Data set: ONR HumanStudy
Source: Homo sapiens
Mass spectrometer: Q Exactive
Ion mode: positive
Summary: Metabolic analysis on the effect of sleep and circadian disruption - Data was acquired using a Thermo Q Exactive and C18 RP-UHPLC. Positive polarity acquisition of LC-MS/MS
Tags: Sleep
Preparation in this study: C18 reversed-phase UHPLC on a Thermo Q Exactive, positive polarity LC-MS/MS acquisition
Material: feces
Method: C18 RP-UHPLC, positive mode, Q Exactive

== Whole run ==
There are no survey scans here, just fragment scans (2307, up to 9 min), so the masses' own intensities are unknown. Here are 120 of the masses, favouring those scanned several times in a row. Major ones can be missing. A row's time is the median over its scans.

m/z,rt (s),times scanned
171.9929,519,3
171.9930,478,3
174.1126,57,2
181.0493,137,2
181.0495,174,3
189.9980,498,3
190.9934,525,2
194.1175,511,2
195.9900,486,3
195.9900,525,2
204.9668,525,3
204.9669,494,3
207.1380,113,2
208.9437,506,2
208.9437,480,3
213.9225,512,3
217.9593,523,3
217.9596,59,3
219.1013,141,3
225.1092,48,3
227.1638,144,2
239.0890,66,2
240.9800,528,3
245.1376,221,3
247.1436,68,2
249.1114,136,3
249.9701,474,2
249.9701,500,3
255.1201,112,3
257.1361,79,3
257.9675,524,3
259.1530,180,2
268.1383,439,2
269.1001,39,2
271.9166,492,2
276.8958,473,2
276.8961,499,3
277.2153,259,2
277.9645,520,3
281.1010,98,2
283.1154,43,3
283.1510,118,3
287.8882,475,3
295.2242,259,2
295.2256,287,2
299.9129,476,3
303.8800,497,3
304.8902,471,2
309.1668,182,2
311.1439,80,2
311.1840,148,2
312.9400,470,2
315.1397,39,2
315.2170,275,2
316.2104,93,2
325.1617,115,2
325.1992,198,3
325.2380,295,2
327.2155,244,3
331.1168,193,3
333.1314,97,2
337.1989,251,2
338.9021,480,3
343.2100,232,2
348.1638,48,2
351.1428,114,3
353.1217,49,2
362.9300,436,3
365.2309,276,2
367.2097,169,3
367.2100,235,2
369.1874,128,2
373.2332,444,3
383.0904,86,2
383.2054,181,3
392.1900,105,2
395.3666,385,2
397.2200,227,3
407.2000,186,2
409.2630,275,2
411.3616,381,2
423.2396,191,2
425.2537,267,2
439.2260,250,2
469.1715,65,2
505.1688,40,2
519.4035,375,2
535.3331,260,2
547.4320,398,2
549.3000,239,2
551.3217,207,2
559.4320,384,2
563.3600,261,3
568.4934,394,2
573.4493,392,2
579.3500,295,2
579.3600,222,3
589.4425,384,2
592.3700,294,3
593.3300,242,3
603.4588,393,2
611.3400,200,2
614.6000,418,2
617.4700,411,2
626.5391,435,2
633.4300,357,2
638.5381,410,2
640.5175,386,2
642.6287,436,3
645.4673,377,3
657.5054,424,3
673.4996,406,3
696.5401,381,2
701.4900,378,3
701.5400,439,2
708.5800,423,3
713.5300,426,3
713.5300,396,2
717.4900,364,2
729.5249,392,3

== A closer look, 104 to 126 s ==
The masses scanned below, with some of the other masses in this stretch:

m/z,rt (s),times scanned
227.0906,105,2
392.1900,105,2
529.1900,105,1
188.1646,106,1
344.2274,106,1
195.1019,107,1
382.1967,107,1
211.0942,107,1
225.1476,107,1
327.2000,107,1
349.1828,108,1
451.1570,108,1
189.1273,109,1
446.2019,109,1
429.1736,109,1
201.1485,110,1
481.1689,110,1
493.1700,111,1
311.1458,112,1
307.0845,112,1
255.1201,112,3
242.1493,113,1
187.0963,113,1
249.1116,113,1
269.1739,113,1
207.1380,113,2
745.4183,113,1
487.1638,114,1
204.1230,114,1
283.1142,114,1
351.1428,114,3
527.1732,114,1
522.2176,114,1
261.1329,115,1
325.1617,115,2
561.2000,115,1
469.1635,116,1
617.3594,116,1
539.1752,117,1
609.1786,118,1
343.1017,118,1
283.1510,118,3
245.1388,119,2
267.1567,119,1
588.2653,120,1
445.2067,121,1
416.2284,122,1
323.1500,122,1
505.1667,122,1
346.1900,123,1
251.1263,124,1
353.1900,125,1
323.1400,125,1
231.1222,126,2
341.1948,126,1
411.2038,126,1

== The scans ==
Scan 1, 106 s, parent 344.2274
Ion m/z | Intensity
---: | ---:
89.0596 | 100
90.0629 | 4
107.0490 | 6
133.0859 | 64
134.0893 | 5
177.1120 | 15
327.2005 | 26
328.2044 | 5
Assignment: C14H30O8, seen as [M+NH4]+; assigned to heptaethylene glycol, OCCOCCOCCOCCOCCOCCOCCO. Likely class: Organooxygen compounds.
Possible structures for C14H30O8 [M+NH4]+ (probability):
- heptaethylene glycol, OCCOCCOCCOCCOCCOCCOCCO, p=0.96
- something else, p=0.04
Annotated peaks:
- 327.2005 C14H31O8+ (NH3 lost)
- 177.1120 C8H17O4+ (*CCOCCOCCOCCO)
- 133.0859 C6H13O3+ (*CCOCCOCCO)
- 107.0490 C7H7O+
- 89.0596 C4H9O2+ (*CCOCCO)

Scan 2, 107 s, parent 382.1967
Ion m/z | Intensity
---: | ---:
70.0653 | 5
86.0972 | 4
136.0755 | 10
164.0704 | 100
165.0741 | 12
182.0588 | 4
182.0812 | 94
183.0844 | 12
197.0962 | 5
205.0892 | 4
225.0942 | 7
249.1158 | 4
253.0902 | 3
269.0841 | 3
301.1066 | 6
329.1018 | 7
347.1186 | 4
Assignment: Likely formula C18H27N3O6 ([M+H]+, ion C18H28N3O6+).
Possible structures for C18H27N3O6 [M+H]+ (probability):
- Ser-Ile-Tyr, CCC(C)C(NC(=O)C(N)CO)C(=O)NC(Cc1ccc(O)cc1)C(=O)O, p=0.05
- Leu-Ser-Tyr, CC(C)CC(N)C(=O)NC(CO)C(=O)NC(Cc1ccc(O)cc1)C(=O)O, p=0.04
- Ser-Leu-Tyr, CC(C)CC(NC(=O)C(N)CO)C(=O)NC(Cc1ccc(O)cc1)C(=O)O, p=0.03
- Ile-Ser-Tyr, CCC(C)C(N)C(=O)NC(CO)C(=O)NC(Cc1ccc(O)cc1)C(=O)O, p=0.03
- something else, p=0.85
Annotated peaks:
- 197.0962 C14H13O+
- 182.0812 C9H12NO3+
- 164.0704 C9H10NO2+
- 136.0755 C8H10NO+
- 86.0972 C5H12N+
- 70.0653 C4H8N+

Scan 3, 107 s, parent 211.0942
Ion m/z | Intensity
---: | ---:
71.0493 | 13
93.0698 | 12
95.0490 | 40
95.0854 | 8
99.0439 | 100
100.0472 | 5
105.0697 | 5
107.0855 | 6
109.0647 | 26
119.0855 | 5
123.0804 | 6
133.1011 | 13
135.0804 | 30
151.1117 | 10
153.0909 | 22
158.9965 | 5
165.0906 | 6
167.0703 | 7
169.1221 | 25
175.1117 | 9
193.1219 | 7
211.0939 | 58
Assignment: Best ion formula, uncertain: C9H16NaO4+.
Annotated peaks:
- 211.0939 C9H16NaO4+ precursor
- 153.0909 C9H13O2+
- 135.0804 C9H11O+
- 119.0855 C9H11+
- 109.0647 C7H9O+
- 107.0855 C8H11+
- 105.0697 C8H9+
- 99.0439 C5H7O2+ (C4H9NaO2 lost)
- 95.0854 C7H11+ (C2H5NaO4 lost)
- 95.0490 C6H7O+
- 93.0698 C7H9+
- 71.0493 C4H7O+ (C5H9NaO3 lost)

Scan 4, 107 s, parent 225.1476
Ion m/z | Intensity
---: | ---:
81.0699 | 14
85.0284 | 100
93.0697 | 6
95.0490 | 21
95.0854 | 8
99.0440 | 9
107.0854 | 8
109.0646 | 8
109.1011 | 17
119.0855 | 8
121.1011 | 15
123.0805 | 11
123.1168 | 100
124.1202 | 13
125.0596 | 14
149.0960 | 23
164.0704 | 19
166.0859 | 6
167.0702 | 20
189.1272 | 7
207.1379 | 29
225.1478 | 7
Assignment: Composition C13H21O3+; not identified further.
Annotated peaks:
- 225.1478 C13H21O3+ precursor
- 207.1379 C13H19O2+ (H2O lost)
- 189.1272 C13H17O+ (2 H2O lost)
- 167.0702 C9H11O3+ (C4H10 lost)
- 125.0596 C7H9O2+ (C6H12O lost)
- 123.1168 C9H15+ (C4H6O3 lost)
- 119.0855 C9H11+ (C4H10O3 lost)
- 109.1011 C8H13+ (C5H8O3 lost)
- 109.0646 C7H9O+ (C6H12O2 lost)
- 107.0854 C8H11+ (C5H10O3 lost)
- 99.0440 C5H7O2+ (C8H14O lost)
- 95.0854 C7H11+ (C6H10O3 lost)
- 95.0490 C6H7O+ (C7H14O2 lost)
- 93.0697 C7H9+ (C6H12O3 lost)
- 85.0284 C4H5O2+ (C9H16O lost)
- 81.0699 C6H9+ (C7H12O3 lost)

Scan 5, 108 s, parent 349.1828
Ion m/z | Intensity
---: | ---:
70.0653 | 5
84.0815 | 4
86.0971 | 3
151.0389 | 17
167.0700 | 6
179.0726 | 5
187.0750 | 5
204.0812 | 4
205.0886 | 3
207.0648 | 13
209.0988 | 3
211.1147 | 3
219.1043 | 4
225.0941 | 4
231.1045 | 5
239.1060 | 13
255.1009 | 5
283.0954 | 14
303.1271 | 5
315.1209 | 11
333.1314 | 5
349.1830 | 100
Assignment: Comes out with scan 1, and together they fit one molecule, C14H30O8, as [M+NH4]+ there and [M+Na]+ here. Without that clue: By mass alone: 86.0971 C5H12N+, 84.0815 C5H10N+, 70.0653 C4H8N+. Often a marker: 86.0971 (leucine or isoleucine immonium), 84.0815 (lysine or pipecolate immonium), 70.0653 (proline immonium); isomers are possible. No formula scored well. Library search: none.

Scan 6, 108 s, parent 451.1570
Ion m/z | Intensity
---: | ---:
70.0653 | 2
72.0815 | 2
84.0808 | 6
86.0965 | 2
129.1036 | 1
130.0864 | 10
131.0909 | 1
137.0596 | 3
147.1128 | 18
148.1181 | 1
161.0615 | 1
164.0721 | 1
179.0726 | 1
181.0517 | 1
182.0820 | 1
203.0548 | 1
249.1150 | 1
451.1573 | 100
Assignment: By mass alone: 86.0965 C5H12N+, 84.0808 C5H10N+, 72.0815 C4H10N+, 70.0653 C4H8N+. Often a marker: 84.0808 (lysine or pipecolate immonium); isomers are possible. No formula scored well. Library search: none.

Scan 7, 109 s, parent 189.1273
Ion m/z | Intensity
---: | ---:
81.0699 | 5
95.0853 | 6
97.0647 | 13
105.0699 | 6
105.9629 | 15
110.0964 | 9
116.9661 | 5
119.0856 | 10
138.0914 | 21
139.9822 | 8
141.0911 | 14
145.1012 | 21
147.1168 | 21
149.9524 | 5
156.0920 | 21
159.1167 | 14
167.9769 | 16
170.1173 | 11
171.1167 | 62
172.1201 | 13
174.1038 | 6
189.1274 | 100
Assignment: Composition C13H17O+; not identified further.
Possible structures for C13H16O [M+H]+ (probability):
- 2-methyl-3-prop-2-enyl-1,6,7,7a-tetrahydroinden-5-one, C=CCC1=C(C)CC2CCC(=O)C=C12, p=0.14
- 5-ethenyl-4a-methyl-3,4,7,8-tetrahydronaphthalen-2-one, C=CC1=CCCC2=CC(=O)CCC12C, p=0.06
- 3,6-dimethyltricyclo[6.3.0.01,4]undeca-2,6-dien-9-one, CC1=CC2C(=O)CCC23C=C(C)C3C1, p=0.05
- something else, p=0.75
Annotated peaks:
- 189.1274 C13H17O+ precursor
- 171.1167 C13H15+ (H2O lost)
- 159.1167 C12H15+ (CH2O lost)
- 147.1168 C11H15+ (C2H2O lost)
- 145.1012 C11H13+ (C2H4O lost)
- 119.0856 C9H11+ (C4H6O lost)
- 105.0699 C8H9+ (C5H8O lost)
- 97.0647 C6H9O+ (C7H8 lost)
- 95.0853 C7H11+ (C6H6O lost)
- 81.0699 C6H9+ (C7H8O lost)

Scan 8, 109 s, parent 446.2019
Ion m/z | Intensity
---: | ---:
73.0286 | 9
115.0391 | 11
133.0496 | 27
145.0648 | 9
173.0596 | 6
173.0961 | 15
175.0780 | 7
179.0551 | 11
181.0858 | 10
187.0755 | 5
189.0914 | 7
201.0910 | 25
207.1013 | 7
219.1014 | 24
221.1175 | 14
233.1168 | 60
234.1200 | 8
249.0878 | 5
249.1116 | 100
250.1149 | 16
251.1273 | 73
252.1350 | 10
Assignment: Likely formula C20H28O10 ([M+NH4]+, ion C20H32NO10+).
Annotated peaks:
- 251.1273 C14H19O4+ (C6H13NO6 lost)
- 249.1116 C14H17O4+ (C6H15NO6 lost)
- 233.1168 C14H17O3+
- 221.1175 C13H17O3+
- 219.1014 C13H15O3+
- 207.1013 C12H15O3+
- 201.0910 C13H13O2+
- 189.0914 C12H13O2+
- 187.0755 C12H11O2+
- 181.0858 C10H13O3+
- 179.0551 C6H11O6+
- 173.0961 C12H13O+
- 173.0596 C11H9O2+
- 145.0648 C10H9O+
- 133.0496 C5H9O4+
- 115.0391 C5H7O3+
- 73.0286 C3H5O2+

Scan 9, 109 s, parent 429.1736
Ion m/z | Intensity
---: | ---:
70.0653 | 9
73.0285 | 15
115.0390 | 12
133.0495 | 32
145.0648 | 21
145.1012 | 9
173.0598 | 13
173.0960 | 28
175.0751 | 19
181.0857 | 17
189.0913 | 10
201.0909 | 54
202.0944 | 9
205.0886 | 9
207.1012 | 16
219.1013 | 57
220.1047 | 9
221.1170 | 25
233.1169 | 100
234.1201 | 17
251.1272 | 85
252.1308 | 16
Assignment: Appears at about the same time as scan 8, and together they fit one molecule, C20H28O10, as [M+NH4]+ there and [M+H]+ here. That would make the ion C20H29O10+.
Annotated peaks:
- 251.1272 C14H19O4+ (C6H10O6 lost)
- 233.1169 C14H17O3+ (C6H12O7 lost)
- 221.1170 C13H17O3+
- 219.1013 C13H15O3+
- 207.1012 C12H15O3+
- 201.0909 C13H13O2+
- 189.0913 C12H13O2+
- 181.0857 C10H13O3+
- 175.0751 C11H11O2+
- 173.0960 C12H13O+
- 173.0598 C11H9O2+
- 145.1012 C11H13+
- 145.0648 C10H9O+
- 133.0495 C5H9O4+
- 115.0390 C5H7O3+
- 73.0285 C3H5O2+

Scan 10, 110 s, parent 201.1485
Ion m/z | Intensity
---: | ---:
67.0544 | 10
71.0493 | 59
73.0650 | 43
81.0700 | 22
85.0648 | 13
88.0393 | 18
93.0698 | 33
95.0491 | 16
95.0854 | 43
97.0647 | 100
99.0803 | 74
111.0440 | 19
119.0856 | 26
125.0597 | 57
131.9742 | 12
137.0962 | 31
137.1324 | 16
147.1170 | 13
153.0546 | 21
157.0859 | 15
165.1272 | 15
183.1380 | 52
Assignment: Composition C11H21O3+; not identified further.
Annotated peaks:
- 183.1380 C11H19O2+ (H2O lost)
- 165.1272 C11H17O+ (2 H2O lost)
- 157.0859 C8H13O3+ (C3H8 lost)
- 147.1170 C11H15+ (3 H2O lost)
- 137.1324 C10H17+ (CH2O2 + H2O lost)
- 137.0962 C9H13O+
- 119.0856 C9H11+
- 99.0803 C6H11O+ (C5H10O2 lost)
- 97.0647 C6H9O+ (C5H12O2 lost)
- 95.0854 C7H11+ (C4H10O3 lost)
- 95.0491 C6H7O+
- 93.0698 C7H9+
- 85.0648 C5H9O+ (C6H12O2 lost)
- 81.0700 C6H9+ (C5H12O3 lost)
- 73.0650 C4H9O+ (C7H12O2 lost)
- 71.0493 C4H7O+ (C7H14O2 lost)
- 67.0544 C5H7+ (C6H14O3 lost)

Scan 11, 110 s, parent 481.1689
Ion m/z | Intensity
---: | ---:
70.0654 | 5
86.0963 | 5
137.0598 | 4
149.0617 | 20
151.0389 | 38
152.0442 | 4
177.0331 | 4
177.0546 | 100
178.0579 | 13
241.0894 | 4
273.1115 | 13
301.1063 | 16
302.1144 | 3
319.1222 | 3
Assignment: Likely formula C23H28O11 ([M+H]+, ion C23H29O11+).
Annotated peaks:
- 301.1063 C17H17O5+ (C6H12O6 lost)
- 273.1115 C16H17O4+
- 177.0546 C10H9O3+
- 151.0389 C8H7O3+
- 137.0598 C8H9O2+

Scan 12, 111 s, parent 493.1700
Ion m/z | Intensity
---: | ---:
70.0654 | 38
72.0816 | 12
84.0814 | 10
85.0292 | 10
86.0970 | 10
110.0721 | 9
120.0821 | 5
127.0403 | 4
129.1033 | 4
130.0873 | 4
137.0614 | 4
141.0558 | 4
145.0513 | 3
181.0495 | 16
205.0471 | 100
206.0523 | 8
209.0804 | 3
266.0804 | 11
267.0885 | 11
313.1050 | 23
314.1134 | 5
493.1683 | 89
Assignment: Neutral losses: C6H12O6 to 313.1050. By mass alone: 86.0970 C5H12N+, 85.0292 C4H5O2+, 84.0814 C5H10N+, 72.0816 C4H10N+, 70.0654 C4H8N+. Often a marker: 70.0654 (proline immonium); isomers are possible. No formula scored well. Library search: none.

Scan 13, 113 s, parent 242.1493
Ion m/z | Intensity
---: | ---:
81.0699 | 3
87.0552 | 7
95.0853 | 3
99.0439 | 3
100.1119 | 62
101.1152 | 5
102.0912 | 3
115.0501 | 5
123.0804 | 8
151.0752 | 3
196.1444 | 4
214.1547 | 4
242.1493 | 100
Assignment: Likely formula C11H19N3O3 ([M+H]+, ion C11H20N3O3+). Likely class: Carboxylic acids and derivatives.
Annotated peaks:
- 242.1493 C11H20N3O3+ precursor
- 214.1547 C10H20N3O2+ (CO lost)
- 196.1444 C10H18N3O+ (CH2O2 lost)
- 151.0752 C9H11O2+ (C2H9N3O lost)
- 115.0501 C4H7N2O2+ (C7H13NO lost)
- 102.0912 C5H12NO+ (C6H8N2O2 lost)
- 100.1119 C6H14N+ (C5H6N2O3 lost)
- 99.0439 C5H7O2+ (C6H13N3O lost)
- 95.0853 C7H11+ (C4H9N3O3 lost)
- 87.0552 C3H7N2O+ (C8H13NO2 lost)
- 81.0699 C6H9+ (C5H11N3O3 lost)

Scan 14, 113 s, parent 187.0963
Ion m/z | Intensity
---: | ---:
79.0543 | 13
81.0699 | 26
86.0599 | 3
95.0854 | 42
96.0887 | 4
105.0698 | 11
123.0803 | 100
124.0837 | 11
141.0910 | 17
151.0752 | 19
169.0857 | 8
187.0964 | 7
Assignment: Composition C9H15O4+; not identified further.
Annotated peaks:
- 187.0964 C9H15O4+ precursor
- 169.0857 C9H13O3+ (H2O lost)
- 151.0752 C9H11O2+ (2 H2O lost)
- 141.0910 C8H13O2+ (CH2O2 lost)
- 105.0698 C8H9+
- 95.0854 C7H11+ (C2H4O4 lost)
- 81.0699 C6H9+ (C3H6O4 lost)
- 79.0543 C6H7+ (C3H8O4 lost)

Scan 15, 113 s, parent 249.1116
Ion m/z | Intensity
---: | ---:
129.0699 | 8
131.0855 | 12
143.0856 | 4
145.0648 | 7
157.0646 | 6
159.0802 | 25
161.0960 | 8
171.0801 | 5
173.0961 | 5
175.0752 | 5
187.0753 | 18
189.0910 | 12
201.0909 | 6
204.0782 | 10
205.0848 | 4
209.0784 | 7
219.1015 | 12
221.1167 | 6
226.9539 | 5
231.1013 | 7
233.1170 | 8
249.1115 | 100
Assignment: Composition C14H17O4+; not identified further.
Annotated peaks:
- 249.1115 C14H17O4+ precursor
- 231.1013 C14H15O3+ (H2O lost)
- 221.1167 C13H17O3+ (CO lost)
- 219.1015 C13H15O3+ (CH2O lost)
- 205.0848 C12H13O3+ (C2H4O lost)
- 201.0909 C13H13O2+ (CH4O2 lost)
- 189.0910 C12H13O2+ (C2H4O2 lost)
- 187.0753 C12H11O2+ (C2H6O2 lost)
- 175.0752 C11H11O2+ (C3H6O2 lost)
- 173.0961 C12H13O+ (C2H4O3 lost)
- 171.0801 C12H11O+ (C2H6O3 lost)
- 161.0960 C11H13O+ (C3H4O3 lost)
- 159.0802 C11H11O+ (C3H6O3 lost)
- 157.0646 C11H9O+ (C3H8O3 lost)
- 145.0648 C10H9O+ (C4H8O3 lost)
- 143.0856 C11H11+ (C3H6O4 lost)
- 131.0855 C10H11+ (C4H6O4 lost)
- 129.0699 C10H9+ (C4H8O4 lost)

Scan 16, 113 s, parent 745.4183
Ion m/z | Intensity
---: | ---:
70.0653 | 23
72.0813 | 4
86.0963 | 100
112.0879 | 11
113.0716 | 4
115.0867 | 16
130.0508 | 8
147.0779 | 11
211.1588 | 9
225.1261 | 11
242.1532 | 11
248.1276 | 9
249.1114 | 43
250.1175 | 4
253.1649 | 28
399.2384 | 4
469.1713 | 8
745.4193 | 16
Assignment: Best ion formula, uncertain: C31H57N10O11+.
Annotated peaks:
- 745.4193 C31H57N10O11+ precursor
- 248.1276 C14H18NO3+
- 242.1532 C16H20NO+
- 130.0508 C5H8NO3+
- 115.0867 C5H11N2O+
- 86.0963 C5H12N+
- 70.0653 C4H8N+

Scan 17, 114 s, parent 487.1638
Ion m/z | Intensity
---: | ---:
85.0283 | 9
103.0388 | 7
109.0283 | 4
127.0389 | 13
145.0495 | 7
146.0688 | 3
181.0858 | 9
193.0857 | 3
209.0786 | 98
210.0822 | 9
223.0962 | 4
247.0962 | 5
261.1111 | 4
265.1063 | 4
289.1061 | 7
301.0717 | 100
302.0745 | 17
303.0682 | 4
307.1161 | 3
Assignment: By mass alone: 103.0388 C4H7O3+, 85.0283 C4H5O2+. No formula scored well. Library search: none.

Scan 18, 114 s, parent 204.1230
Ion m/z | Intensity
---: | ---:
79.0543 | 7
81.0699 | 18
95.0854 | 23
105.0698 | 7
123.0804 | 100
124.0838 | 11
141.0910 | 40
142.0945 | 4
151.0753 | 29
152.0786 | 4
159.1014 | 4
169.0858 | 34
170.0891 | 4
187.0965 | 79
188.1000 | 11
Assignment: Likely formula C9H14O4 ([M+NH4]+, ion C9H18NO4+).
Annotated peaks:
- 187.0965 C9H15O4+ (NH3 lost)
- 169.0858 C9H13O3+ (H2O + NH3 lost)
- 151.0753 C9H11O2+ (2 H2O + NH3 lost)
- 141.0910 C8H13O2+ (CH5NO2 lost)
- 105.0698 C8H9+
- 95.0854 C7H11+ (C2H7NO4 lost)
- 81.0699 C6H9+ (C3H9NO4 lost)
- 79.0543 C6H7+

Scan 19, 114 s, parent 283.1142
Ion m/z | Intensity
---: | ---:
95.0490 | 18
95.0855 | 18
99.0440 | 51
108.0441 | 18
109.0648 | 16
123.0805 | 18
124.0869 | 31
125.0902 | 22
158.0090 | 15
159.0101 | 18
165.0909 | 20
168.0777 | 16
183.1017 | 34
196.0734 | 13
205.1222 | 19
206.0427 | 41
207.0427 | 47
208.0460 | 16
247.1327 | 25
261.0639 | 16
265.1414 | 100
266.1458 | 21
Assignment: By mass alone: 95.0855 C7H11+. No formula scored well. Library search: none.

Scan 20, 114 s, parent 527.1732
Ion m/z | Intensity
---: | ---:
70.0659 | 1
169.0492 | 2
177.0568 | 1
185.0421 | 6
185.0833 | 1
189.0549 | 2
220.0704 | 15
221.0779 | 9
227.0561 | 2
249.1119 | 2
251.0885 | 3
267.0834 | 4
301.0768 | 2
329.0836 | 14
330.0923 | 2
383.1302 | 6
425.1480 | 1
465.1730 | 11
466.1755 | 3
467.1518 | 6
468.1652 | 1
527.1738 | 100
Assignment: Likely formula C22H32O13 ([M+Na]+, ion C22H32NaO13+). Likely class: Saccharolipids.
Possible structures for C22H32O13 [M+Na]+ (probability):
- COc1cc(CCO)cc(OC)c1OC1OC(COC(=O)CC(C)(O)CC(=O)O)C(O)C(O)C1O (in silico), p=0.10
- COc1cc(CC(O)CO)ccc1OC1OC(COC(=O)CC(C)(O)CC(=O)O)C(O)C(O)C1O (in silico), p=0.04
- something else, p=0.86
Annotated peaks:
- 527.1738 C22H32NaO13+ precursor
- 467.1518 C20H28NaO11+ (C2H4O2 lost)
- 465.1730 C21H30NaO10+ (CH2O3 lost)
- 329.0836 C12H18NaO9+ (C10H14O4 lost)
- 301.0768 C9H17O11+
- 267.0834 C11H16NaO6+
- 251.0885 C11H16NaO5+
- 249.1119 C14H17O4+
- 227.0561 C10H11O6+
- 221.0779 C10H14NaO4+
- 189.0549 C11H9O3+
- 185.0421 C6H10NaO5+
- 169.0492 C8H9O4+

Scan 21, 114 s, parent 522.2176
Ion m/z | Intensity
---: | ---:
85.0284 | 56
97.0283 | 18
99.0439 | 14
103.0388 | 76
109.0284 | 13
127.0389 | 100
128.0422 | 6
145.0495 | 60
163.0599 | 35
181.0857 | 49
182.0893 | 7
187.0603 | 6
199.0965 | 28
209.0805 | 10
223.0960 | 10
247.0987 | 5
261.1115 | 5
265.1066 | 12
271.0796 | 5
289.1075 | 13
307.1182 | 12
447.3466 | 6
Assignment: Comes out with scan 20, and the two masses fit one molecule, C22H32O13, as [M+Na]+ there and [M+NH4]+ here. That would make the ion C22H36NO13+.
Annotated peaks:
- 271.0796 C12H15O7+
- 265.1066 C14H17O5+
- 261.1115 C15H17O4+
- 223.0960 C12H15O4+
- 209.0805 C11H13O4+
- 199.0965 C10H15O4+
- 187.0603 C8H11O5+
- 181.0857 C10H13O3+
- 163.0599 C6H11O5+
- 145.0495 C6H9O4+
- 127.0389 C6H7O3+
- 109.0284 C6H5O2+
- 103.0388 C4H7O3+
- 99.0439 C5H7O2+
- 97.0283 C5H5O2+
- 85.0284 C4H5O2+

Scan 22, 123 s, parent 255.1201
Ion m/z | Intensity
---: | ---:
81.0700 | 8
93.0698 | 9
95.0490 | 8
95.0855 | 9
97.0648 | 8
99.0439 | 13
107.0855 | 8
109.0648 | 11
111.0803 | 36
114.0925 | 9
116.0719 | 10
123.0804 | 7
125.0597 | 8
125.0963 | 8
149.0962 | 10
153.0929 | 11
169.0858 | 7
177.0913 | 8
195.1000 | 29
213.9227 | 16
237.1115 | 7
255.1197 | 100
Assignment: Neutral losses: C2H4O2 to 195.1000. By mass alone: 116.0719 C5H10NO2+, 95.0855 C7H11+, 93.0698 C7H9+, 81.0700 C6H9+. No formula scored well. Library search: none.

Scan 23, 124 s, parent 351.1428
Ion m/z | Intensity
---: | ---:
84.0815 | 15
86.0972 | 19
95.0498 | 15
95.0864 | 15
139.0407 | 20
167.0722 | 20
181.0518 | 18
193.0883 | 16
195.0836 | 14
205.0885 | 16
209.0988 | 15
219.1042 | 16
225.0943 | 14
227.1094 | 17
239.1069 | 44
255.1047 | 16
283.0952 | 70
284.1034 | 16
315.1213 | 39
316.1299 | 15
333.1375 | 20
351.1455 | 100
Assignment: Neutral losses: 2 H2O to 315.1213. By mass alone: 95.0864 C7H11+, 95.0498 C6H7O+, 86.0972 C5H12N+, 84.0815 C5H10N+. Often a marker: 86.0972 (leucine or isoleucine immonium), 84.0815 (lysine or pipecolate immonium); isomers are possible. No formula scored well. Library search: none.

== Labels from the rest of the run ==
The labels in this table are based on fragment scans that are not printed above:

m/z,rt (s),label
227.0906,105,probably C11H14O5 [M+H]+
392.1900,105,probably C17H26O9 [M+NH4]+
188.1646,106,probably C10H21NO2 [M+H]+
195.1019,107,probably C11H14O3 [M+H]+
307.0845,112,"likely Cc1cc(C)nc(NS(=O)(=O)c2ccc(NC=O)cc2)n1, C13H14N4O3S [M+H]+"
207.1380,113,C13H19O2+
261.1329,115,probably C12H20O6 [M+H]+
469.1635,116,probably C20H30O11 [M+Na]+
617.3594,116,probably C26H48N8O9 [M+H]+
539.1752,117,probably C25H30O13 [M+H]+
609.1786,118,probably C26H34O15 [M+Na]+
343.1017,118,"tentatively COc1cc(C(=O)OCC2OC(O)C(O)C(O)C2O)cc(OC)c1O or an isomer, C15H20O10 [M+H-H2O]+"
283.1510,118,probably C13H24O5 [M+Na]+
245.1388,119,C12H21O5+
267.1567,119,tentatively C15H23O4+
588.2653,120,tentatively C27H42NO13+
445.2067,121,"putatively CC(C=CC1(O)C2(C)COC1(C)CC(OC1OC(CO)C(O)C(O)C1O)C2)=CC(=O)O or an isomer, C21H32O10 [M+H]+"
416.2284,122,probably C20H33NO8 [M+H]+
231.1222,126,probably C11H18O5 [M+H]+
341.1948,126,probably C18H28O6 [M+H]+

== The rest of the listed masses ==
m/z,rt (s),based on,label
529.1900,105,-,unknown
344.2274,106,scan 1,"heptaethylene glycol, C14H30O8 [M+NH4]+, usually a lab contaminant"
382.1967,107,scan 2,probably C18H27N3O6 [M+H]+
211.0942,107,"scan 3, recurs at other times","tentatively C9H16NaO4+ (perhaps background, or a peak's tail)"
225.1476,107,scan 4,C13H21O3+
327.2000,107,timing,"probably [M+H]+ of the molecule that gives 344.2274 (heptaethylene glycol), usually a lab contaminant"
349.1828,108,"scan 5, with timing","probably [M+Na]+ of the molecule that gives 344.2274 (heptaethylene glycol), usually a lab contaminant"
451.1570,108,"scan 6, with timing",probably [M+Na]+ of the molecule that gives 446.2019 (C20H28O10)
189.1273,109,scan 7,C13H17O+
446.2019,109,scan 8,probably C20H28O10 [M+NH4]+
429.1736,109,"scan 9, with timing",probably [M+H]+ of the molecule that gives 446.2019 (C20H28O10)
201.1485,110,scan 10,C11H21O3+
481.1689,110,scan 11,probably C23H28O11 [M+H]+
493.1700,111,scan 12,unknown
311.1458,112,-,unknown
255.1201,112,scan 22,unknown
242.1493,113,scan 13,probably C11H19N3O3 [M+H]+
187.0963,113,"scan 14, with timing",probably [M+H]+ of the molecule that gives 204.1230 (C9H14O4)
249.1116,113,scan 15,C14H17O4+
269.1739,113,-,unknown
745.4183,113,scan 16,tentatively C31H57N10O11+
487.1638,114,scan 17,unknown
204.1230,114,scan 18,probably C9H14O4 [M+NH4]+
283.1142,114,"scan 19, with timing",probably [M+Na]+ of the molecule that gives 261.1329 (C12H20O6)
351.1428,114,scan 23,unknown
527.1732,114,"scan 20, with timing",probably [M+Na]+ of the molecule that gives 522.2176 (C22H32O13)
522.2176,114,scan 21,probably C22H32O13 [M+NH4]+
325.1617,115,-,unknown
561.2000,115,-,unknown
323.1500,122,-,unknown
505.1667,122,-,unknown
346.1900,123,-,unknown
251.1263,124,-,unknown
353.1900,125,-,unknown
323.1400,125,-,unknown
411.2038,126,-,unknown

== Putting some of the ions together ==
- At 106 s, 3 masses probably come from one molecule, heptaethylene glycol (C14H30O8), usually a lab contaminant: 344.2274 [M+NH4]+, 327.2000 [M+H]+ and 349.1828 [M+Na]+.
- At 109 s, 3 masses probably come from one molecule, C20H28O10: 446.2019 [M+NH4]+, 429.1736 [M+H]+ and 451.1570 [M+Na]+.
- At 114 s, 2 masses probably come from one molecule, C9H14O4: 204.1230 [M+NH4]+ and 187.0963 [M+H]+.
- At 114 s, 2 masses probably come from one molecule, C22H32O13: 522.2176 [M+NH4]+ and 527.1732 [M+Na]+.
- At 115 s, 2 masses probably come from one molecule, C12H20O6: 261.1329 [M+H]+ and 283.1142 [M+Na]+.